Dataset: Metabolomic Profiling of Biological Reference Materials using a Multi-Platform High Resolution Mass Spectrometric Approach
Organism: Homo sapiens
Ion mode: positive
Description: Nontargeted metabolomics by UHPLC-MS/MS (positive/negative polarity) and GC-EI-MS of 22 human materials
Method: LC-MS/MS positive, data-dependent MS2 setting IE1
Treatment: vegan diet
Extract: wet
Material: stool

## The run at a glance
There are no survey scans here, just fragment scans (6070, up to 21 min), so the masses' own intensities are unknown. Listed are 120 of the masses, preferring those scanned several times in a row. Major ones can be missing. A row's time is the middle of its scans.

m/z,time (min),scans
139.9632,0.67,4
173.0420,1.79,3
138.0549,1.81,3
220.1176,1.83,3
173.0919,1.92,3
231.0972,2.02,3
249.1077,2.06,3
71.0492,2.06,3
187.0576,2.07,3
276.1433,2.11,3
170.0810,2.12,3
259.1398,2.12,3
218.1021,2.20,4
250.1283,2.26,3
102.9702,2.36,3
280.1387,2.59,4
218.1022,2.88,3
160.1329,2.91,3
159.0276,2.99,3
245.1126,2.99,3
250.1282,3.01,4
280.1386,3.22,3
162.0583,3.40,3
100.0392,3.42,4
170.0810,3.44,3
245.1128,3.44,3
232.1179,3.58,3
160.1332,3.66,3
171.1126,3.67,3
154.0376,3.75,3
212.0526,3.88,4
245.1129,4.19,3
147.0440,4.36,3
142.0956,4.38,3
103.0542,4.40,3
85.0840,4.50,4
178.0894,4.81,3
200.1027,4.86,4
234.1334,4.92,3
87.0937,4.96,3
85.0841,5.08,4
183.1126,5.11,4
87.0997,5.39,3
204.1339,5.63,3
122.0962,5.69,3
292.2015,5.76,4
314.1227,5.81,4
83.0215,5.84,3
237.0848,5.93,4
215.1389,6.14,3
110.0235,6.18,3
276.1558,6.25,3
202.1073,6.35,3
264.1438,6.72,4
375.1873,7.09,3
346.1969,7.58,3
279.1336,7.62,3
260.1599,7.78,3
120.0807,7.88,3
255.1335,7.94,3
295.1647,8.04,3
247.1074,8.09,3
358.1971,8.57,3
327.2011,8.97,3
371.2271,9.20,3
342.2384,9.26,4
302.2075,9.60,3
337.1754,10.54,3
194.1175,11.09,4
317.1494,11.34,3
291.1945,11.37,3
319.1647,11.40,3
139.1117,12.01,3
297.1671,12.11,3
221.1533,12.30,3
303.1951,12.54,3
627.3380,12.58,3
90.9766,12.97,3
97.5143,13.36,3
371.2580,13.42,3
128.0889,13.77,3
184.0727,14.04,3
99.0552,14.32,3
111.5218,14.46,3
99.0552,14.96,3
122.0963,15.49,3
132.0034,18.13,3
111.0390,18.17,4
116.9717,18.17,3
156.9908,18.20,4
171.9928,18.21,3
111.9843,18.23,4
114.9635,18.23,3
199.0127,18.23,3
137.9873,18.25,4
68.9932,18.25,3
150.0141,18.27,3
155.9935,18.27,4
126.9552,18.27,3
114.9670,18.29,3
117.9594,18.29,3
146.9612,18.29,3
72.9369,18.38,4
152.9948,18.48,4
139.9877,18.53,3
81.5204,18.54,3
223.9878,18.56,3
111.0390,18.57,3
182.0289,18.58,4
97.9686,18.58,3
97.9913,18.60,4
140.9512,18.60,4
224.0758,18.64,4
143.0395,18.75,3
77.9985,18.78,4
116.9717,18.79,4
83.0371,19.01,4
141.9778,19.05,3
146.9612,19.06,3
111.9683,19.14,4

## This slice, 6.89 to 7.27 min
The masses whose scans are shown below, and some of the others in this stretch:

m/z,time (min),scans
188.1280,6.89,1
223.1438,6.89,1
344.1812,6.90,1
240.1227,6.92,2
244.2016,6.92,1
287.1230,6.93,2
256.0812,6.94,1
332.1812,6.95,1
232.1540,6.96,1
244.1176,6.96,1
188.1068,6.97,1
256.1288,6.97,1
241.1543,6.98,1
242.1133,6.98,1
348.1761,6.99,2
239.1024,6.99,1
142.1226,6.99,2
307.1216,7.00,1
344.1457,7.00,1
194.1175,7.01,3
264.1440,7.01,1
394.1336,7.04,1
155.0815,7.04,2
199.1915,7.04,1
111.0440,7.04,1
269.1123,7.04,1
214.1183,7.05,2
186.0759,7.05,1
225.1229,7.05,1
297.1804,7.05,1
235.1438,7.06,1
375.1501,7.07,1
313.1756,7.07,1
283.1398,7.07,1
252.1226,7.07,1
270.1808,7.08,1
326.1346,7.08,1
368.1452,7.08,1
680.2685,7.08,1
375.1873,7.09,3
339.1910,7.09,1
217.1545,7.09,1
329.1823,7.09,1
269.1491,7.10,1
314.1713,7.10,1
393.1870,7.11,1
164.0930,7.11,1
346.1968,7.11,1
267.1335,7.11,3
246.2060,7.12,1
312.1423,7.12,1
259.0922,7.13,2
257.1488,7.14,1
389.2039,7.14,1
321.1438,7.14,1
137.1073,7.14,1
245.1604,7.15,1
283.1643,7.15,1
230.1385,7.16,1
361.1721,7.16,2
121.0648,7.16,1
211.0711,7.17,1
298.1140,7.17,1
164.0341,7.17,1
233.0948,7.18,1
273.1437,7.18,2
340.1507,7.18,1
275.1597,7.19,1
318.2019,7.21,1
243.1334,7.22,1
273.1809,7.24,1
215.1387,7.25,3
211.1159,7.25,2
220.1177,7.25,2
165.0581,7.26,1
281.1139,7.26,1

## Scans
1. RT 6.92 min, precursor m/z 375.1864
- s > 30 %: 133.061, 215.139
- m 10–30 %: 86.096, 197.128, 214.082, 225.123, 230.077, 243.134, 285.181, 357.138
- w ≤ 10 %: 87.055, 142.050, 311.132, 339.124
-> Ion C15H27N4O7+, likely [M+H]+ of C15H26N4O7; structure open. Confidence 0.95. Likely class: Polypeptides.
Peaks: m/z 285.181 C14H25N2O4+ (CH2N2O3 lost); m/z 243.134 C11H19N2O4+; m/z 230.077 C8H12N3O5+; m/z 225.123 C11H17N2O3+; m/z 215.139 C10H19N2O3+; m/z 214.082 C8H12N3O4+; m/z 197.128 C10H17N2O2+; m/z 142.050 C6H8NO3+; m/z 133.061 C4H9N2O3+; m/z 87.055 C3H7N2O+; m/z 86.096 C5H12N+
Chance of each structure for C15H26N4O7 [M+H]+: Glu-Leu-Asn, CC(C)CC(NC(=O)C(N)CCC(=O)O)C(=O)NC(CC(N)=O)C(=O)O, p=10%; Glu-Ile-Asn, CCC(C)C(NC(=O)C(N)CCC(=O)O)C(=O)NC(CC(N)=O)C(=O)O, p=6%; something else, p=84%

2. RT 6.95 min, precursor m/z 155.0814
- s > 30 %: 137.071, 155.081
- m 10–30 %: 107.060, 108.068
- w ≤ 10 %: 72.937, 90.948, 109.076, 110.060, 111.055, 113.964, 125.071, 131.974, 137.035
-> Ion C7H11N2O2+, likely [M+H]+ of C7H10N2O2; structure open. Confidence 0.72.
Peaks: m/z 155.081 C7H11N2O2+ precursor; m/z 137.071 C7H9N2O+ (H2O lost); m/z 125.071 C6H9N2O+ (CH2O lost); m/z 110.060 C6H8NO+ (CH3NO lost); m/z 109.076 C6H9N2+ (CH2O2 lost); m/z 108.068 C6H8N2+•; m/z 107.060 C6H7N2+ (CH4O2 lost)

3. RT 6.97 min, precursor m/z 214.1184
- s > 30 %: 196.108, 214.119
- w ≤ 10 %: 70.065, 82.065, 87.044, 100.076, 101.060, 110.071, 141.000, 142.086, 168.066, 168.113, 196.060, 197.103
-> The ion is C9H16N3O3+. Confidence 0.98.
Peaks: m/z 214.119 C9H16N3O3+ precursor; m/z 196.108 C9H14N3O2+ (H2O lost); m/z 168.113 C8H14N3O+ (CH2O2 lost); m/z 168.066 C8H10NO3+ (CH6N2 lost); m/z 110.071 C5H8N3+; m/z 82.065 C5H8N+; m/z 70.065 C4H8N+

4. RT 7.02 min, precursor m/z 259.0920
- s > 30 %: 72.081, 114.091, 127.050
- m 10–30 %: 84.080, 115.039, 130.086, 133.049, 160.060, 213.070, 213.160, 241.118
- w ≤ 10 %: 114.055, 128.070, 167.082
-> Ion C10H15N2O6+, likely [M+H]+ of C10H14N2O6; structure open. Confidence 0.96.
Peaks: m/z 167.082 C8H11N2O2+ (C2H4O4 lost); m/z 160.060 C6H10NO4+ (C4H5NO2 lost); m/z 133.049 C5H9O4+; m/z 130.086 C6H12NO2+; m/z 128.070 C6H10NO2+; m/z 127.050 C5H7N2O2+; m/z 115.039 C5H7O3+; m/z 114.091 C6H12NO+; m/z 114.055 C5H8NO2+; m/z 84.080 C5H10N+; m/z 72.081 C4H10N+

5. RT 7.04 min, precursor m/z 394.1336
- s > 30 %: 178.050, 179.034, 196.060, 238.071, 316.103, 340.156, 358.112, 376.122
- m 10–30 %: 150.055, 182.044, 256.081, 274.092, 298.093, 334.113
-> Ion C15H24NO11+, likely [M+H]+ of C15H23NO11; structure open. Confidence 0.97.
Peaks: m/z 358.112 C15H20NO9+ (2 H2O lost); m/z 334.113 C13H20NO9+ (C2H4O2 lost); m/z 316.103 C13H18NO8+ (C2H6O3 lost); m/z 298.093 C13H16NO7+; m/z 274.092 C11H16NO7+; m/z 256.081 C11H14NO6+; m/z 196.060 C9H10NO4+; m/z 182.044 C8H8NO4+; m/z 179.034 C9H7O4+; m/z 178.050 C9H8NO3+; m/z 150.055 C8H8NO2+
Chance of each structure for C15H23NO11 [M+H]+: CC(=O)NC1C(O)CC(O)(C(=O)O)OC1C(OC(C)=O)C(O)COC(C)=O, p=19%; CC(=O)NC1C(O)CC(O)(C(=O)O)OC1C(O)C(COC(C)=O)OC(C)=O, p=7%; CC(=O)NC(C(O)CC(=O)C(=O)O)C(O)C(OC(C)=O)C(O)COC(C)=O, p=4%; something else, p=70%

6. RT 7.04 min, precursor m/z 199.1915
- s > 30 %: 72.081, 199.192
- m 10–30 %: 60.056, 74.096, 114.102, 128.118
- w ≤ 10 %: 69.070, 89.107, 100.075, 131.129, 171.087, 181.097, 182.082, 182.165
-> Tentatively 1-(4-aminobutyl)-2-(3-methylbut-2-enyl)guanidine, CC(C)=CCNC(=N)NCCCCN (C10H22N4, [M+H]+). Confidence 0.51.
Peaks: m/z 199.192 C10H23N4+ precursor; m/z 182.165 C10H20N3+ (NH3 lost); m/z 131.129 C5H15N4+ (C5H8 lost); m/z 128.118 C6H14N3+ (C4H9N lost); m/z 114.102 C5H12N3+ (C5H11N lost); m/z 89.107 C4H13N2+; m/z 74.096 C4H12N+; m/z 72.081 C4H10N+; m/z 69.070 C5H9+
Chance of each structure for C10H22N4 [M+H]+: 1-(4-aminobutyl)-2-(3-methylbut-2-enyl)guanidine, CC(C)=CCNC(=N)NCCCCN, p=51%; C=CC(C)(C)NC(=N)NCCCCN (in silico), p=4%; something else, p=45%

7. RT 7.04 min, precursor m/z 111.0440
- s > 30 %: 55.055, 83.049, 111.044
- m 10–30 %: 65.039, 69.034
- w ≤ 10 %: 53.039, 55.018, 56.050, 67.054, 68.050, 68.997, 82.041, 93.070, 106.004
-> Ion C6H7O2+, likely [M+H]+ of C6H6O2; structure open. Confidence 0.94.
Peaks: m/z 111.044 C6H7O2+ precursor; m/z 83.049 C5H7O+ (CO lost); m/z 69.034 C4H5O+ (C2H2O lost); m/z 68.997 C3HO2+ (C3H6 lost); m/z 67.054 C5H7+ (CO2 lost); m/z 65.039 C5H5+ (CH2O2 lost); m/z 55.055 C4H7+ (C2O2 lost); m/z 55.018 C3H3O+ (C3H4O lost)
Chance of each structure for C6H6O2 [M+H]+: 2-Furanacetaldehyde, O=CCc1ccco1, p=22%; Hydroquinone, Oc1ccc(O)cc1, p=5%; Resorcinol, Oc1cccc(O)c1, p=4%; 2-(furan-3-yl)acetaldehyde, O=CCc1ccoc1, p=3%; something else, p=66%

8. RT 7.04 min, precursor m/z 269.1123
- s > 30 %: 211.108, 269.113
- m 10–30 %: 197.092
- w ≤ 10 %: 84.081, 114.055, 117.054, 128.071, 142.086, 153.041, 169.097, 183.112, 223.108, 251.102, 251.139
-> Ion C12H17N2O5+, likely [M+H]+ of C12H16N2O5; structure open. Confidence 0.88.
Peaks: m/z 269.113 C12H17N2O5+ precursor; m/z 223.108 C11H15N2O3+ (CH2O2 lost); m/z 211.108 C10H15N2O3+ (C2H2O2 lost); m/z 197.092 C9H13N2O3+ (C3H4O2 lost); m/z 114.055 C5H8NO2+

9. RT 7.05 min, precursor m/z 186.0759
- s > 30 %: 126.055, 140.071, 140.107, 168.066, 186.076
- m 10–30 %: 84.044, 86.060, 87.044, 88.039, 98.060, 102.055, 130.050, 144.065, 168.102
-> The ion is C8H12NO4+. Confidence 1.00.
Peaks: m/z 186.076 C8H12NO4+ precursor; m/z 168.066 C8H10NO3+ (H2O lost); m/z 144.065 C6H10NO3+ (C2H2O lost); m/z 140.071 C7H10NO2+ (CH2O2 lost); m/z 130.050 C5H8NO3+ (C3H4O lost); m/z 126.055 C6H8NO2+ (C2H4O2 lost); m/z 102.055 C4H8NO2+ (C4H4O2 lost); m/z 98.060 C5H8NO+ (C3H4O3 lost); m/z 88.039 C3H6NO2+ (C5H6O2 lost); m/z 87.044 C4H7O2+ (C4H5NO2 lost); m/z 86.060 C4H8NO+; m/z 84.044 C4H6NO+

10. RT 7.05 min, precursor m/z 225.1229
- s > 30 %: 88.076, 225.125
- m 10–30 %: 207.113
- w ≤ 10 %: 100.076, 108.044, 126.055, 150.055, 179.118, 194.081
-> The ion is C11H17N2O3+. Confidence 0.99.
Peaks: m/z 225.125 C11H17N2O3+ precursor; m/z 207.113 C11H15N2O2+ (H2O lost); m/z 194.081 C10H12NO3+ (CH5N lost); m/z 150.055 C8H8NO2+ (C3H9NO lost); m/z 100.076 C5H10NO+; m/z 88.076 C4H10NO+

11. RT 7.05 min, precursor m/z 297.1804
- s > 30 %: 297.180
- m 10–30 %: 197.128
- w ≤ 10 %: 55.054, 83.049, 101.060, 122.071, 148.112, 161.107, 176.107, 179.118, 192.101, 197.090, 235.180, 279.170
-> Tentative composition C15H25N2O4+. Confidence 0.81.
Peaks: m/z 297.180 C15H25N2O4+ precursor; m/z 279.170 C15H23N2O3+ (H2O lost); m/z 235.180 C14H23N2O+ (CH2O3 lost); m/z 197.128 C10H17N2O2+; m/z 192.101 C11H14NO2+; m/z 179.118 C10H15N2O+; m/z 176.107 C11H14NO+; m/z 161.107 C10H13N2+; m/z 148.112 C10H14N+; m/z 101.060 C5H9O2+; m/z 83.049 C5H7O+; m/z 55.054 C4H7+

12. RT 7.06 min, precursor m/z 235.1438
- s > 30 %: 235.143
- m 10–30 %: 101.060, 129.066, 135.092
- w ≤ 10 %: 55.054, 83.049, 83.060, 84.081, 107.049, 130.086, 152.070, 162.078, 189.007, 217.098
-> The ion is C13H19N2O2+. Confidence 0.94.
Peaks: m/z 235.143 C13H19N2O2+ precursor; m/z 152.070 C8H10NO2+ (C5H9N lost); m/z 135.092 C8H11N2+; m/z 130.086 C6H12NO2+; m/z 129.066 C5H9N2O2+; m/z 107.049 C7H7O+; m/z 101.060 C5H9O2+; m/z 84.081 C5H10N+; m/z 83.060 C4H7N2+; m/z 83.049 C5H7O+; m/z 55.054 C4H7+

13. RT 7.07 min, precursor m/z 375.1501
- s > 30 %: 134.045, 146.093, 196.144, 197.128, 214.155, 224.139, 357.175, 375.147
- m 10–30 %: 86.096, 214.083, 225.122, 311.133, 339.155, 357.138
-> Low-mass fragments fit 146.093 C5H12N3O2+, 86.096 C5H12N+. Often a marker: 86.096 (leucine or isoleucine immonium); isomers are possible. Tentative formulas, best first: C14H23N4O8+ 0.22. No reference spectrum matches.

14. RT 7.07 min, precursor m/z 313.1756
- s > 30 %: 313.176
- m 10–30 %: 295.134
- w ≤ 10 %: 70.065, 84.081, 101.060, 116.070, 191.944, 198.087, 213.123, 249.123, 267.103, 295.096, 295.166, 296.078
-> Neutral losses: H2O to 295.166. Low-mass fragments fit 116.070 C5H10NO2+, 101.060 C5H9O2+, 84.081 C5H10N+, 70.065 C4H8N+. Often a marker: 84.081 (lysine or pipecolate immonium), 70.065 (proline immonium); isomers are possible. No formula scored well. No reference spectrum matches.

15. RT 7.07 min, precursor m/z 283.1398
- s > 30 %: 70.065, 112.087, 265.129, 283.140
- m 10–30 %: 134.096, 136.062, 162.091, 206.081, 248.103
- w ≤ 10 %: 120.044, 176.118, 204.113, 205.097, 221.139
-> Ion C12H19N4O4+, likely [M+H]+ of C12H18N4O4; structure open. Confidence 0.93.
Peaks: m/z 283.140 C12H19N4O4+ precursor; m/z 265.129 C12H17N4O3+ (H2O lost); m/z 248.103 C12H14N3O3+ (H2O + NH3 lost); m/z 221.139 C11H17N4O+ (CH2O3 lost); m/z 206.081 C11H12NO3+ (CH7N3O lost); m/z 205.097 C11H13N2O2+ (CH6N2O2 lost); m/z 204.113 C11H14N3O+ (CH5NO3 lost); m/z 176.118 C10H14N3+; m/z 162.091 C10H12NO+; m/z 134.096 C9H12N+; m/z 120.044 C7H6NO+; m/z 112.087 C5H10N3+; m/z 70.065 C4H8N+
Chance of each structure for C12H18N4O4 [M+H]+: N=C(N)NCCCC(C(=O)O)n1c(C=O)ccc1CO (in silico), p=13%; NC(N)=NCCCC(N=Cc1ccc(CO)o1)C(=O)O, p=9%; something else, p=78%

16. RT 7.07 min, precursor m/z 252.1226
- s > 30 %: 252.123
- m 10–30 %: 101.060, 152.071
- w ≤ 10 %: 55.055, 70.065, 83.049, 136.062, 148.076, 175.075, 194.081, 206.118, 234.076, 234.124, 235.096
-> The ion is C13H18NO4+. Confidence 1.00.
Peaks: m/z 252.123 C13H18NO4+ precursor; m/z 235.096 C13H15O4+ (NH3 lost); m/z 206.118 C12H16NO2+ (CH2O2 lost); m/z 194.081 C10H12NO3+ (C3H6O lost); m/z 175.075 C11H11O2+ (C2H7NO2 lost); m/z 152.071 C8H10NO2+; m/z 148.076 C9H10NO+; m/z 101.060 C5H9O2+; m/z 83.049 C5H7O+; m/z 70.065 C4H8N+; m/z 55.055 C4H7+

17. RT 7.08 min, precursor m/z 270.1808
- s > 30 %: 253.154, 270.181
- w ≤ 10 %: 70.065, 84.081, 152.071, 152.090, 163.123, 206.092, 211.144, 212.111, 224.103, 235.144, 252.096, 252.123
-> Tentative composition C13H24N3O3+. Confidence 0.90.
Peaks: m/z 270.181 C13H24N3O3+ precursor; m/z 253.154 C13H21N2O3+ (NH3 lost); m/z 235.144 C13H19N2O2+ (H2O + NH3 lost); m/z 211.144 C11H19N2O2+ (C2H5NO lost)

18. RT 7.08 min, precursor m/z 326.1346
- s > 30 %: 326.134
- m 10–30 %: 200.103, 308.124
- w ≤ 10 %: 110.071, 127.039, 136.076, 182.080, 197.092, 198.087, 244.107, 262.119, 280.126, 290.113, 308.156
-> Ion C14H20N3O6+, likely [M+H]+ of C14H19N3O6; structure open. Confidence 0.84.
Peaks: m/z 326.134 C14H20N3O6+ precursor; m/z 308.124 C14H18N3O5+ (H2O lost); m/z 290.113 C14H16N3O4+ (2 H2O lost); m/z 262.119 C13H16N3O3+ (CH2O2 + H2O lost); m/z 244.107 C13H14N3O2+; m/z 200.103 C8H14N3O3+; m/z 198.087 C8H12N3O3+; m/z 197.092 C9H13N2O3+; m/z 182.080 C9H12NO3+; m/z 136.076 C8H10NO+; m/z 127.039 C6H7O3+; m/z 110.071 C5H8N3+

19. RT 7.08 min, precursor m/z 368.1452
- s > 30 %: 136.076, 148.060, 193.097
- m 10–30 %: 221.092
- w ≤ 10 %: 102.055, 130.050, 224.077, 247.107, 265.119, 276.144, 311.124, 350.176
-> Tentatively Gly-Tyr-Glu, NCC(=O)NC(Cc1ccc(O)cc1)C(=O)NC(CCC(=O)O)C(=O)O or a related isomer (C16H21N3O7, [M+H]+). Confidence 0.53.
Peaks: m/z 247.107 C13H15N2O3+; m/z 221.092 C11H13N2O3+; m/z 193.097 C10H13N2O2+; m/z 148.060 C5H10NO4+; m/z 136.076 C8H10NO+; m/z 130.050 C5H8NO3+; m/z 102.055 C4H8NO2+

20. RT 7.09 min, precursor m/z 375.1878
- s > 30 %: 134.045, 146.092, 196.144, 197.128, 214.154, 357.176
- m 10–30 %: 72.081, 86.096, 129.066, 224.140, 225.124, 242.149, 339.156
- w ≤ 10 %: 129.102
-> Ion C15H27N4O7+, likely [M+H]+ of C15H26N4O7; structure open. Confidence 0.96.
Peaks: m/z 357.176 C15H25N4O6+ (H2O lost); m/z 242.149 C11H20N3O3+; m/z 225.124 C11H17N2O3+; m/z 224.140 C11H18N3O2+; m/z 214.154 C10H20N3O2+; m/z 197.128 C10H17N2O2+; m/z 196.144 C10H18N3O+; m/z 146.092 C5H12N3O2+; m/z 134.045 C4H8NO4+; m/z 129.102 C6H13N2O+; m/z 129.066 C5H9N2O2+; m/z 86.096 C5H12N+; m/z 72.081 C4H10N+
Chance of each structure for C15H26N4O7 [M+H]+: Gln-Leu-Asp, CC(C)CC(NC(=O)C(N)CCC(N)=O)C(=O)NC(CC(=O)O)C(=O)O, p=44%; Gln-Ile-Asp, CCC(C)C(NC(=O)C(N)CCC(N)=O)C(=O)NC(CC(=O)O)C(=O)O, p=4%; something else, p=52%

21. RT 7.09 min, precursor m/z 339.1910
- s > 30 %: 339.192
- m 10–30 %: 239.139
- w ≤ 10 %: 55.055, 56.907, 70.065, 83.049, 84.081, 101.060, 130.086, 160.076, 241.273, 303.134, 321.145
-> Tentative formulas, best first: C17H27N2O5+ 0.69. The first would be C17H26N2O5 as [M+H]+. Under C17H27N2O5+: peaks explained: 239.139 C12H19N2O3+, 160.076 C10H10NO+, 130.086 C6H12NO2+, 101.060 C5H9O2+, 84.081 C5H10N+, 83.049 C5H7O+, 70.065 C4H8N+, 55.055 C4H7+. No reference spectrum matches.

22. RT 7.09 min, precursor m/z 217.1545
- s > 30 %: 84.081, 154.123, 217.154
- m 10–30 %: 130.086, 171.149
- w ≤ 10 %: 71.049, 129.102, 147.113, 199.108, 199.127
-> Ion C10H21N2O3+, likely [M+H]+ of C10H20N2O3; structure open. Confidence 0.96.
Peaks: m/z 217.154 C10H21N2O3+ precursor; m/z 171.149 C9H19N2O+ (CH2O2 lost); m/z 154.123 C9H16NO+ (CH5NO2 lost); m/z 147.113 C6H15N2O2+ (C4H6O lost); m/z 130.086 C6H12NO2+ (C4H9NO lost); m/z 84.081 C5H10N+

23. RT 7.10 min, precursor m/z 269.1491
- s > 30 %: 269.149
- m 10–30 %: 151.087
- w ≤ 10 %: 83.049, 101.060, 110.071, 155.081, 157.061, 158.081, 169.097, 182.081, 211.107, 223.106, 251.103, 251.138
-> Tentative composition C13H21N2O4+. Another ion of the same compound would help confirm this. Confidence 0.88.
Peaks: m/z 269.149 C13H21N2O4+ precursor; m/z 251.138 C13H19N2O3+ (H2O lost); m/z 211.107 C10H15N2O3+ (C3H6O lost); m/z 182.081 C9H12NO3+ (C4H9NO lost); m/z 169.097 C8H13N2O2+; m/z 158.081 C7H12NO3+; m/z 157.061 C6H9N2O3+; m/z 155.081 C7H11N2O2+; m/z 151.087 C8H11N2O+; m/z 101.060 C5H9O2+; m/z 83.049 C5H7O+

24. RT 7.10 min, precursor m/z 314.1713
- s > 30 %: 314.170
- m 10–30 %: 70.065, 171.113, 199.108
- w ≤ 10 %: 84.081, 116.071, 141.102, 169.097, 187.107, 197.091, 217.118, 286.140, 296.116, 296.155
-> Tentative composition C14H24N3O5+. May be an in-source fragment. Confidence 0.58.
Peaks: m/z 314.170 C14H24N3O5+ precursor; m/z 286.140 C12H20N3O5+ (C2H4 lost); m/z 217.118 C9H17N2O4+ (C5H7NO lost); m/z 199.108 C9H15N2O3+; m/z 197.091 C9H13N2O3+; m/z 187.107 C8H15N2O3+; m/z 171.113 C8H15N2O2+; m/z 169.097 C8H13N2O2+; m/z 141.102 C7H13N2O+; m/z 116.071 C5H10NO2+; m/z 84.081 C5H10N+; m/z 70.065 C4H8N+

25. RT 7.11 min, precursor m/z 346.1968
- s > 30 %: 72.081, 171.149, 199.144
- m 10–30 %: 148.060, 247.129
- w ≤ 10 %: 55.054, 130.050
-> Tentatively Val-Val-Glu, CC(C)C(N)C(=O)NC(C(=O)NC(CCC(=O)O)C(=O)O)C(C)C or a related isomer (C15H27N3O6, [M+H]+). Confidence 0.65.
Peaks: m/z 247.129 C10H19N2O5+ (C5H9NO lost); m/z 199.144 C10H19N2O2+; m/z 171.149 C9H19N2O+; m/z 148.060 C5H10NO4+; m/z 72.081 C4H10N+

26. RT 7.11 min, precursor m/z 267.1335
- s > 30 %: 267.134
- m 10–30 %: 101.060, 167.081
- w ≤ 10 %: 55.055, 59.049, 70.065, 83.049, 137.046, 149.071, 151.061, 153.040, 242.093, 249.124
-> Tentative composition C13H19N2O4+. Confidence 0.72.
Peaks: m/z 267.134 C13H19N2O4+ precursor; m/z 249.124 C13H17N2O3+ (H2O lost); m/z 167.081 C8H11N2O2+; m/z 149.071 C8H9N2O+; m/z 101.060 C5H9O2+; m/z 83.049 C5H7O+; m/z 59.049 C3H7O+; m/z 55.055 C4H7+

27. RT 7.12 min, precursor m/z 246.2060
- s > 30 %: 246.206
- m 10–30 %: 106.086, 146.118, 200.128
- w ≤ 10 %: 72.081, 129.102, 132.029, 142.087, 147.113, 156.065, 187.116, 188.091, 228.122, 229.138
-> Ion C13H28NO3+, likely [M+H]+ of C13H27NO3; structure open.

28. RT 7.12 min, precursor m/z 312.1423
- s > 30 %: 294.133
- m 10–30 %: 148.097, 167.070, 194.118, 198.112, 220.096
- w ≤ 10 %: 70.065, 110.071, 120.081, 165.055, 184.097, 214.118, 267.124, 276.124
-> Low-mass fragments fit 148.097 C6H14NO3+, 120.081 C8H10N+, 110.071 C5H8N3+, 70.065 C4H8N+. No formula scored well. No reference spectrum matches.

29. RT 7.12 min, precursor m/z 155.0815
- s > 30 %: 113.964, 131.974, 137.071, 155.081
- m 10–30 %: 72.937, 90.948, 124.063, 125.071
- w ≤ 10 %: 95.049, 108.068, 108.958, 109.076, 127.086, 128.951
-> Ion C7H11N2O2+, likely [M+H]+ of C7H10N2O2; structure open.

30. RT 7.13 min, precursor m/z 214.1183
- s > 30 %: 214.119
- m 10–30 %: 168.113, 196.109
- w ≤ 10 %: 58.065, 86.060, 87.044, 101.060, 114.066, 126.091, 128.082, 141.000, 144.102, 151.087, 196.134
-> The ion is C9H16N3O3+. Confidence 1.00.
Peaks: m/z 214.119 C9H16N3O3+ precursor; m/z 196.109 C9H14N3O2+ (H2O lost); m/z 168.113 C8H14N3O+ (CH2O2 lost); m/z 151.087 C8H11N2O+ (CH5NO2 lost); m/z 144.102 C7H14NO2+ (C2H2N2O lost); m/z 128.082 C5H10N3O+ (C4H6O2 lost); m/z 126.091 C7H12NO+ (C2H4N2O2 lost); m/z 114.066 C4H8N3O+; m/z 101.060 C5H9O2+; m/z 87.044 C4H7O2+; m/z 86.060 C4H8NO+; m/z 58.065 C3H8N+

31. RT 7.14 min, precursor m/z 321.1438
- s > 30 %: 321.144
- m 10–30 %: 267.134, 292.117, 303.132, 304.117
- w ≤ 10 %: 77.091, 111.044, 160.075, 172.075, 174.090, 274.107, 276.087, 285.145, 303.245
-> Tentative composition C16H21N2O5+. Confidence 0.81.
Peaks: m/z 321.144 C16H21N2O5+ precursor; m/z 304.117 C16H18NO5+ (NH3 lost); m/z 292.117 C15H18NO5+ (CH3N lost); m/z 276.087 C14H14NO5+ (C2H7N lost); m/z 274.107 C15H16NO4+ (CH5NO lost); m/z 267.134 C13H19N2O4+ (C3H2O lost); m/z 174.090 C11H12NO+; m/z 172.075 C11H10NO+; m/z 160.075 C10H10NO+; m/z 111.044 C6H7O2+

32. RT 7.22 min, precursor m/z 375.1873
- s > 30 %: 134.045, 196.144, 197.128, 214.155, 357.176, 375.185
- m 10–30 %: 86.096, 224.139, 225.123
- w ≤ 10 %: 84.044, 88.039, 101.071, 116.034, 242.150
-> Ion C15H27N4O7+, likely [M+H]+ of C15H26N4O7; structure open. Confidence 0.99.
Peaks: m/z 375.185 C15H27N4O7+ precursor; m/z 357.176 C15H25N4O6+ (H2O lost); m/z 242.150 C11H20N3O3+; m/z 225.123 C11H17N2O3+; m/z 224.139 C11H18N3O2+; m/z 214.155 C10H20N3O2+; m/z 197.128 C10H17N2O2+; m/z 196.144 C10H18N3O+; m/z 134.045 C4H8NO4+; m/z 116.034 C4H6NO3+; m/z 101.071 C4H9N2O+; m/z 88.039 C3H6NO2+; m/z 86.096 C5H12N+; m/z 84.044 C4H6NO+
Chance of each structure for C15H26N4O7 [M+H]+: Gln-Leu-Asp, CC(C)CC(NC(=O)C(N)CCC(N)=O)C(=O)NC(CC(=O)O)C(=O)O, p=44%; Gln-Ile-Asp, CCC(C)C(NC(=O)C(N)CCC(N)=O)C(=O)NC(CC(=O)O)C(=O)O, p=4%; something else, p=52%

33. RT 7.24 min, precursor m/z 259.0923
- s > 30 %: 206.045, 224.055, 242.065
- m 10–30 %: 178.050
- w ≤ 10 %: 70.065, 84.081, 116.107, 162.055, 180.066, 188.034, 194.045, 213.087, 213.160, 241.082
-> The ion is C10H15N2O6+. Confidence 1.00.
Peaks: m/z 242.065 C10H12NO6+ (NH3 lost); m/z 241.082 C10H13N2O5+ (H2O lost); m/z 224.055 C10H10NO5+ (H2O + NH3 lost); m/z 213.087 C9H13N2O4+ (CH2O2 lost); m/z 206.045 C10H8NO4+ (2 H2O + NH3 lost); m/z 194.045 C9H8NO4+; m/z 188.034 C10H6NO3+; m/z 180.066 C9H10NO3+ (CH5NO3 lost); m/z 178.050 C9H8NO3+; m/z 162.055 C9H8NO2+; m/z 84.081 C5H10N+; m/z 70.065 C4H8N+
Chance of each structure for C10H11NO6 [M+NH4]+: O=C(O)c1cccc(O)c1NC(CO)C(=O)O (in silico), p=16%; something else, p=84%

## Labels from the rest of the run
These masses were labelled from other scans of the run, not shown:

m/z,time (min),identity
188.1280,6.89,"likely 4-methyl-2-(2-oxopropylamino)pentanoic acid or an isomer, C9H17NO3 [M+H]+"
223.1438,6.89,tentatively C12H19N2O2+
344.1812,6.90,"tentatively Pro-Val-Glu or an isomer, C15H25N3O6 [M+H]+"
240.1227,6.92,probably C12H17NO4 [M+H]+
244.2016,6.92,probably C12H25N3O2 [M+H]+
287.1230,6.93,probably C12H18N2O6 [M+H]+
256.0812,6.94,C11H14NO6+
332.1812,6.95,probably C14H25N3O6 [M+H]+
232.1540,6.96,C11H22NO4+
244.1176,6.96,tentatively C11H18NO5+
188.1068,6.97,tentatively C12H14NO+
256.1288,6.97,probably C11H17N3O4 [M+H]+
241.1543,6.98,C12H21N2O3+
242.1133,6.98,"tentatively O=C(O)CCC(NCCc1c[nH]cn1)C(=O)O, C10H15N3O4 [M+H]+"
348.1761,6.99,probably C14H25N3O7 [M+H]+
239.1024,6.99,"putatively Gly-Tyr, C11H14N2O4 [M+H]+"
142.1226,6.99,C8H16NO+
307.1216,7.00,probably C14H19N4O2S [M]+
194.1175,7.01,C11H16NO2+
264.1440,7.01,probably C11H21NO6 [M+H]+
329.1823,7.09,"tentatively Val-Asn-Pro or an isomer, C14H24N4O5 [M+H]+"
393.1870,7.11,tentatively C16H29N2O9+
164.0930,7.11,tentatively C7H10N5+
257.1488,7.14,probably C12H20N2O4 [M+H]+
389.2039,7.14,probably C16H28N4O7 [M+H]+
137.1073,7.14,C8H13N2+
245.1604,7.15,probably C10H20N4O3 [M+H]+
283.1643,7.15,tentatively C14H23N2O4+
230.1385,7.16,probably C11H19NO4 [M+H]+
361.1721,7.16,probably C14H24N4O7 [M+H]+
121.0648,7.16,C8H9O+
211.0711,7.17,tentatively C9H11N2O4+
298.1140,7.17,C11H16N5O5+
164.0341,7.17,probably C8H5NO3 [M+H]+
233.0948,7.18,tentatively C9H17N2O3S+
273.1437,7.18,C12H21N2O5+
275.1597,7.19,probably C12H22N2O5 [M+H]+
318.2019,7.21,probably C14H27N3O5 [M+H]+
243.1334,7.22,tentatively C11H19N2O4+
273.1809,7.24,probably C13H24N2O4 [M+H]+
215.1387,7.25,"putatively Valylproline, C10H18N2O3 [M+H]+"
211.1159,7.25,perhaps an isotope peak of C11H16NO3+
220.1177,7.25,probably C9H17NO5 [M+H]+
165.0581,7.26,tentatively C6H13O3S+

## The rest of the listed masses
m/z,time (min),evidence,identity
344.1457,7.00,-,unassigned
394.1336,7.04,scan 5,probably C15H23NO11 [M+H]+
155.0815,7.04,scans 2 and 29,probably C7H10N2O2 [M+H]+
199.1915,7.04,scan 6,"tentatively 1-(4-aminobutyl)-2-(3-methylbut-2-enyl)guanidine, C10H22N4 [M+H]+"
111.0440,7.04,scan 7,probably C6H6O2 [M+H]+
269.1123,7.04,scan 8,probably C12H16N2O5 [M+H]+
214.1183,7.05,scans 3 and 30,C9H16N3O3+
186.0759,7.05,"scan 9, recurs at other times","C8H12NO4+ (perhaps background, or a peak's tail)"
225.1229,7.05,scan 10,C11H17N2O3+
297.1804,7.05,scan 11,tentatively C15H25N2O4+
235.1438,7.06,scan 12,C13H19N2O2+
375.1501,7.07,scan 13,unassigned
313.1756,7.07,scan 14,unassigned
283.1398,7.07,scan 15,probably C12H18N4O4 [M+H]+
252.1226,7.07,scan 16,C13H18NO4+
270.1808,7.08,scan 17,tentatively C13H24N3O3+
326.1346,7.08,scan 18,probably C14H19N3O6 [M+H]+
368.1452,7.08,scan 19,"tentatively Gly-Tyr-Glu or an isomer, C16H21N3O7 [M+H]+"
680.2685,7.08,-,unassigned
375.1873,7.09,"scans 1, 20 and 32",probably C15H26N4O7 [M+H]+
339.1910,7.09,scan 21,unassigned
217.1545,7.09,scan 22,probably C10H20N2O3 [M+H]+
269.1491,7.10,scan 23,tentatively C13H21N2O4+
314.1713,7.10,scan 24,tentatively C14H24N3O5+
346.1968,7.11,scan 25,"tentatively Val-Val-Glu or an isomer, C15H27N3O6 [M+H]+"
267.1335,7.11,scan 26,tentatively C13H19N2O4+
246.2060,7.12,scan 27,probably C13H27NO3 [M+H]+
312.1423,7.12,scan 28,unassigned
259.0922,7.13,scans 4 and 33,probably C10H14N2O6 [M+H]+
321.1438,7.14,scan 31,tentatively C16H21N2O5+
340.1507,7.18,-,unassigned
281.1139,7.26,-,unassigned